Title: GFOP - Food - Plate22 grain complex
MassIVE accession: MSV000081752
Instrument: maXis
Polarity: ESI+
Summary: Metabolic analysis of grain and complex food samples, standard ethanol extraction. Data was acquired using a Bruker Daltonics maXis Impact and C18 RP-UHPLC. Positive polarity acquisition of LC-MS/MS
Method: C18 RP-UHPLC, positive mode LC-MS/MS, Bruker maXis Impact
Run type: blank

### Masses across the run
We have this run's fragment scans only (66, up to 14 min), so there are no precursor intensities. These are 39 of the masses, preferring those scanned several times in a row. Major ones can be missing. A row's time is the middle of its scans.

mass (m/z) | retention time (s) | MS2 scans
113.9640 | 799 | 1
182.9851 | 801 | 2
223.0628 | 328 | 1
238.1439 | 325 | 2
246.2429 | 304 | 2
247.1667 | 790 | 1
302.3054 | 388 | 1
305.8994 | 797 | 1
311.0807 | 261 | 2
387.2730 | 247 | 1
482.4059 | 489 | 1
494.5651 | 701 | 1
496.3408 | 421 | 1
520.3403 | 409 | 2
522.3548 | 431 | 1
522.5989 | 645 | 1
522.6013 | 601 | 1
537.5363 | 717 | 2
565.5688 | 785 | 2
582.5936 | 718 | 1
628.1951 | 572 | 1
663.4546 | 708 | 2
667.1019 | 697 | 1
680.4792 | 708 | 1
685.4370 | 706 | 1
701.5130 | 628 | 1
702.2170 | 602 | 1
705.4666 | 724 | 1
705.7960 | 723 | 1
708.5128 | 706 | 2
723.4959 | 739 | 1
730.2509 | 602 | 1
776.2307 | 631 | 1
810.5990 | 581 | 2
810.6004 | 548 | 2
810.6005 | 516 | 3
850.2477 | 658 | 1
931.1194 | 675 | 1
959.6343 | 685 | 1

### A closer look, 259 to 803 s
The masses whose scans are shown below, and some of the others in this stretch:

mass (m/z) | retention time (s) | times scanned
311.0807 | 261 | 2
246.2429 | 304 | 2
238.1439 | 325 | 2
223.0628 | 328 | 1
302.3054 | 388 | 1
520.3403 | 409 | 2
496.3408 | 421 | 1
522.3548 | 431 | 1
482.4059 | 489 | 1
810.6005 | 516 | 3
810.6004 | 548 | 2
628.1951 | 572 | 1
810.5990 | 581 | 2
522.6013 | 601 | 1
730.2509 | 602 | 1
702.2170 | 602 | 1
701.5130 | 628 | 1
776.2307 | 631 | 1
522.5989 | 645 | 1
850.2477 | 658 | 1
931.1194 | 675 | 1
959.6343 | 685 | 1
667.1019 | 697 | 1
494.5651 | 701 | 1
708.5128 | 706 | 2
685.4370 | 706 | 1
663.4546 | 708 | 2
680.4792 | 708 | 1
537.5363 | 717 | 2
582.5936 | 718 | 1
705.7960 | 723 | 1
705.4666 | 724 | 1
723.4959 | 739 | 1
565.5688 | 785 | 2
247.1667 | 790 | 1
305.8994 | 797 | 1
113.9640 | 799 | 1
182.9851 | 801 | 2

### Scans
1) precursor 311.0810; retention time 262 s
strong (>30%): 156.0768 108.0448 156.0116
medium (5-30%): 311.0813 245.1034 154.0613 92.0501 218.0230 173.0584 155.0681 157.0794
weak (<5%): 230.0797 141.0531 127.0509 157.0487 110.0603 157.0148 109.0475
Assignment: [M+H]+ of C12H14N4O4S, probably Sulfadimethoxine, COc1cc(NS(=O)(=O)c2ccc(N)cc2)nc(OC)n1. (p = 0.79).
Peak formulas, by exact mass: 92.0501: C6H6N+; 108.0448: C6H6NO+; 154.0613: C6H8N3O2+; 156.0116: C6H6NO2S+; 156.0768: C6H10N3O2+; 218.0230: C6H8N3O4S+ (loss of C6H7N); 245.1034: C12H13N4O2+ (loss of H2O2S); 311.0813: C12H15N4O4S+ precursor
Candidates for C12H14N4O4S [M+H]+, with the chance of each: Sulfadimethoxine, COc1cc(NS(=O)(=O)c2ccc(N)cc2)nc(OC)n1: 0.79; sulphamoprine, COc1cc(OC)nc(NS(=O)(=O)c2ccc(N)cc2)n1: 0.09; Sulfadoxine, COc1ncnc(NS(=O)(=O)c2ccc(N)cc2)c1OC: 0.05; not listed: 0.07

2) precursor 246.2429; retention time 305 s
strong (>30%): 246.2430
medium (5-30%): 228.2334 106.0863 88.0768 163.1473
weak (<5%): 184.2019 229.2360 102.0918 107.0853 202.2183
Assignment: The ion is C14H32NO2+. This scan alone may not settle the call. (p = 0.98).
Peak formulas, by exact mass: 107.0853: C8H11+; 228.2334: C14H30NO+ (loss of H2O); 246.2430: C14H32NO2+ precursor

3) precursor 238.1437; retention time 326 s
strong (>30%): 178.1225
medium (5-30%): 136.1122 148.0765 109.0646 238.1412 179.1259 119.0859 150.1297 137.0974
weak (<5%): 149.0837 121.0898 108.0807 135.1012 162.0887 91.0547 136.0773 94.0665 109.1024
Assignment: Ion C13H20NO3+, likely [M+H]+ of C13H19NO3; structure open. (p = 0.86).
Peak formulas, by exact mass: 109.0646: C7H9O+; 119.0859: C9H11+; 136.1122: C9H14N+; 148.0765: C9H10NO+ (loss of C4H10O2); 178.1225: C11H16NO+ (loss of C2H4O2); 238.1412: C13H20NO3+ precursor

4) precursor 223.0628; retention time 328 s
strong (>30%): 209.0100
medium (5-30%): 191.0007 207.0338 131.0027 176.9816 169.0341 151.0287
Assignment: Reads as metal adduct ion. (p = 0.68)

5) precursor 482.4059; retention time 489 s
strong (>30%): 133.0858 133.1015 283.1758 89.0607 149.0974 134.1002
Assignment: Best ion formula, uncertain: C25H56NO7+. This spectrum alone may not be enough to confirm it. (p = 0.76).
Peak formulas, by exact mass: 133.1015: C10H13+; 283.1758: C12H27O7+
Candidates for C25H52O7 [M+NH4]+, with the chance of each: CCCCCCCCCCCCCOCCOCCOCCOCCOCCOCCO: 0.18; CCCCCCCCCCCC(C)OCCOCCOCCOCCOCCOCCO (in silico): 0.07; not listed: 0.75

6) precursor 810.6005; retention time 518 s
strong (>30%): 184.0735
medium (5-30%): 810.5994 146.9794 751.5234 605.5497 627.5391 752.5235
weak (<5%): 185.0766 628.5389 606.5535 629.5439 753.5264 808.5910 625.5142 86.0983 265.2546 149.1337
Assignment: Ion C46H85NO8P+, likely [M+H]+ of C46H84NO8P; structure open. This scan alone may not settle the call. (p = 0.89).
Peak formulas, by exact mass: 184.0735: C5H15NO4P+; 605.5497: C39H73O4+; 752.5235: C42H75NO8P+ (loss of C4H10); 810.5994: C46H85NO8P+ precursor

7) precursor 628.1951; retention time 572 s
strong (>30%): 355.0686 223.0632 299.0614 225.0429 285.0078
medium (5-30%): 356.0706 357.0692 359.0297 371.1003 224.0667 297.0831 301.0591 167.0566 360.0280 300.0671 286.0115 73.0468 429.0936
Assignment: Reads as siloxane background ion. (p = 0.95)

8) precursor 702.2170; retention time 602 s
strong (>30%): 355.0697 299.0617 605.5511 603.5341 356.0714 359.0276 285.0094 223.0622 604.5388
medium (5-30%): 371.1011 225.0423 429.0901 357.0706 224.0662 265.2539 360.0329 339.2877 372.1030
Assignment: Reads as siloxane background ion. (p = 0.95)

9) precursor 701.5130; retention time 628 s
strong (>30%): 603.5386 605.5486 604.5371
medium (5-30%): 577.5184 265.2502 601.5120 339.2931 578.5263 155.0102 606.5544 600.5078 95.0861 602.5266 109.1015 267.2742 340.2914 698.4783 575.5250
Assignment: The ion is C39H74O8P+.

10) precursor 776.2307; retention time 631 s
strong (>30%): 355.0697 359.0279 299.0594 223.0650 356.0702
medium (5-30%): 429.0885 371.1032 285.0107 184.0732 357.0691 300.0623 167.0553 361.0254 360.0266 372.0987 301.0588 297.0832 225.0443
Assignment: Reads as siloxane background ion. (p = 0.95)

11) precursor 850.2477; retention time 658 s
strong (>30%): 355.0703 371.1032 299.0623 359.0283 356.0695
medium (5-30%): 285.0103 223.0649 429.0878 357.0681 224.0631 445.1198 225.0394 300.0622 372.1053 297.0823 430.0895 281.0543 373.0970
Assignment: Reads as siloxane background ion. (p = 0.95)

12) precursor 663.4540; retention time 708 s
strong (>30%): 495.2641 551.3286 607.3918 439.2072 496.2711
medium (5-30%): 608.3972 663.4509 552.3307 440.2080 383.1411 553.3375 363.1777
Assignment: [M+H]+, C42H63O4P, c1cc(OP(=O)(Oc2ccc(C(C)(C)C)cc2C(C)(C)C)Oc2ccc(C(C)(C)C)cc2C(C)(C)C)c(C(C)(C)C)cc1C(C)(C)C, Tris(2,4-di-tert-butylphenyl)phosphate [level 2].
Peak formulas, by exact mass: 383.1411: C22H24O4P+; 495.2641: C30H40O4P+; 551.3286: C34H48O4P+; 607.3918: C38H56O4P+ (loss of C4H8); 608.3972: C38H57O4P+•; 663.4509: C42H64O4P+ precursor

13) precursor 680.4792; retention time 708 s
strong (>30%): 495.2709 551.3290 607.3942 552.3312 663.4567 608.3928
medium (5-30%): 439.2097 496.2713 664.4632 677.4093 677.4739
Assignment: Appears at about the same time as scan 12, and together they fit one molecule, C42H63O4P, as [M+H]+ there and [M+NH4]+ here. So this ion is probably C42H67NO4P+.

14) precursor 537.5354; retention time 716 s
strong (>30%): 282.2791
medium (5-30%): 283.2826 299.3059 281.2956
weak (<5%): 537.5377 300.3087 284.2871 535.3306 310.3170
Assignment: [M+H]+ of C34H68N2O2; a weak lead is N-[2-(hexadecanoylamino)ethyl]hexadecanamide, CCCCCCCCCCCCCCCC(=O)NCCNC(=O)CCCCCCCCCCCCCCC or something close to it. (p = 0.68). Likely class: Fatty Acyls.
Peak formulas, by exact mass: 281.2956: C18H37N2+; 282.2791: C18H36NO+; 299.3059: C18H39N2O+; 537.5377: C34H69N2O2+ precursor

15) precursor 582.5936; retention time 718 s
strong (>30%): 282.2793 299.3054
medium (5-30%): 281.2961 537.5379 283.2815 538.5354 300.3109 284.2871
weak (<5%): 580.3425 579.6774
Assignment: Likely N-[2-(hexadecanoylamino)ethyl]octadecanamide, CCCCCCCCCCCCCCCCCC(=O)NCCNC(=O)CCCCCCCCCCCCCCC or a close isomer (C36H72N2O2, [M+NH4]+). (p = 0.71).
Peak formulas, by exact mass: 281.2961: C18H37N2+; 282.2793: C18H36NO+; 299.3054: C18H39N2O+; 537.5379: C34H69N2O2+ (loss of C2H7N)

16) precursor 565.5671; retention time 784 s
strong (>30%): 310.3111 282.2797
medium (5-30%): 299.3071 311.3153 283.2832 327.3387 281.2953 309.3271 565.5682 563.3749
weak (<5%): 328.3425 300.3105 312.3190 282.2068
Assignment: Likely N-[2-(hexadecanoylamino)ethyl]octadecanamide, CCCCCCCCCCCCCCCCCC(=O)NCCNC(=O)CCCCCCCCCCCCCCC or a close isomer (C36H72N2O2, [M+H]+). (p = 0.73).
Peak formulas, by exact mass: 281.2953: C18H37N2+; 282.2797: C18H36NO+; 299.3071: C18H39N2O+; 309.3271: C20H41N2+; 310.3111: C20H40NO+; 327.3387: C20H43N2O+; 565.5682: C36H73N2O2+ precursor

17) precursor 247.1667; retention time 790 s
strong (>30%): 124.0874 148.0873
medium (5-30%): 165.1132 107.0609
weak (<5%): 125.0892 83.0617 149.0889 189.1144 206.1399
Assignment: Best ion formula, uncertain: C12H19N6+. (p = 0.74).
Peak formulas, by exact mass: 107.0609: C6H7N2+; 124.0874: C6H10N3+; 148.0873: C8H10N3+ (loss of C4H9N3); 165.1132: C8H13N4+ (loss of C4H6N2)

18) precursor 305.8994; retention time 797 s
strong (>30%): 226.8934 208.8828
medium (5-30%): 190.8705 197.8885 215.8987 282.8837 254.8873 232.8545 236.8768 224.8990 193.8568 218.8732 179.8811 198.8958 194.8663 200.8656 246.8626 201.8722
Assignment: Reads as inorganic or metal-containing ion. (p = 0.80)

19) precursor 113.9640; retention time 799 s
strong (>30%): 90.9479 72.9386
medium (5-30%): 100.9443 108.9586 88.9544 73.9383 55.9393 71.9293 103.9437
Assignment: Reads as inorganic or metal-containing ion. (p = 0.80)

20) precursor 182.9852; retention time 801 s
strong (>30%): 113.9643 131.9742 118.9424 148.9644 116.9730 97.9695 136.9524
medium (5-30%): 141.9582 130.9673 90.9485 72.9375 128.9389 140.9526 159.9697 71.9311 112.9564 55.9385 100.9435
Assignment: Reads as inorganic or metal-containing ion. (p = 0.80)

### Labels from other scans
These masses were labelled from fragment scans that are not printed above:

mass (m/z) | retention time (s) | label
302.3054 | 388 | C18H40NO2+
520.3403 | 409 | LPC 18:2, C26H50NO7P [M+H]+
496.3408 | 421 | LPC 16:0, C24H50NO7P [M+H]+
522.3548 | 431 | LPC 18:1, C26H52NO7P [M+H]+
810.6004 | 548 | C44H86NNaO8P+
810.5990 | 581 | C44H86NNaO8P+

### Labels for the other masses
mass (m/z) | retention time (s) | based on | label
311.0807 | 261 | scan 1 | likely Sulfadimethoxine, C12H14N4O4S [M+H]+, often an added standard
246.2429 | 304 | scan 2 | probably C14H32NO2+
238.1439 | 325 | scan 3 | probably C13H19NO3 [M+H]+
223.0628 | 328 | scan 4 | probably a metal adduct ion
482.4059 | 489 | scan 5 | tentatively C25H56NO7+
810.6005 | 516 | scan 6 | probably C46H84NO8P [M+H]+
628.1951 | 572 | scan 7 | probably a siloxane background ion
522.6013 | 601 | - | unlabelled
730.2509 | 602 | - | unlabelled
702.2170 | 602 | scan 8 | probably a siloxane background ion
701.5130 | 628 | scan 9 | probably C39H74O8P+
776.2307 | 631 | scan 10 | probably a siloxane background ion
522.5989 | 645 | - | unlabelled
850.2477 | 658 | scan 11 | probably a siloxane background ion
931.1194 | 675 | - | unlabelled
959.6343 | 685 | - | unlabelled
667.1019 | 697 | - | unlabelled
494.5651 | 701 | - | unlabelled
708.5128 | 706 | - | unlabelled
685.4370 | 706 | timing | probably [M+Na]+ of the molecule that gives 663.4546 (putatively Tris(2,4-di-tert-butylphenyl)phosphate), usually a lab contaminant
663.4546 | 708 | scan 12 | putatively Tris(2,4-di-tert-butylphenyl)phosphate, C42H63O4P [M+H]+, usually a lab contaminant
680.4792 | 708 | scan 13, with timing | probably [M+NH4]+ of the molecule that gives 663.4546 (putatively Tris(2,4-di-tert-butylphenyl)phosphate), usually a lab contaminant
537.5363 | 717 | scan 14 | tentatively N-[2-(hexadecanoylamino)ethyl]hexadecanamide or an isomer, C34H68N2O2 [M+H]+, usually a lab contaminant
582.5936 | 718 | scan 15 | likely N-[2-(hexadecanoylamino)ethyl]octadecanamide or an isomer, C36H72N2O2 [M+NH4]+, usually a lab contaminant
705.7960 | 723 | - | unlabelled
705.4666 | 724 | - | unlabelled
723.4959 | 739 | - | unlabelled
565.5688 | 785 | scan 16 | likely N-[2-(hexadecanoylamino)ethyl]octadecanamide or an isomer, C36H72N2O2 [M+H]+, usually a lab contaminant
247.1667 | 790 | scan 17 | tentatively C12H19N6+
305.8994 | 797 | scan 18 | probably an inorganic or metal-containing ion
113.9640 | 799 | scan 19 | probably an inorganic or metal-containing ion
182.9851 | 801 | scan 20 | probably an inorganic or metal-containing ion

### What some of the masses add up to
- At 708 s, 3 masses probably come from one molecule, putatively Tris(2,4-di-tert-butylphenyl)phosphate (C42H63O4P), usually a lab contaminant: 663.4546 [M+H]+, 685.4370 [M+Na]+ and 680.4792 [M+NH4]+.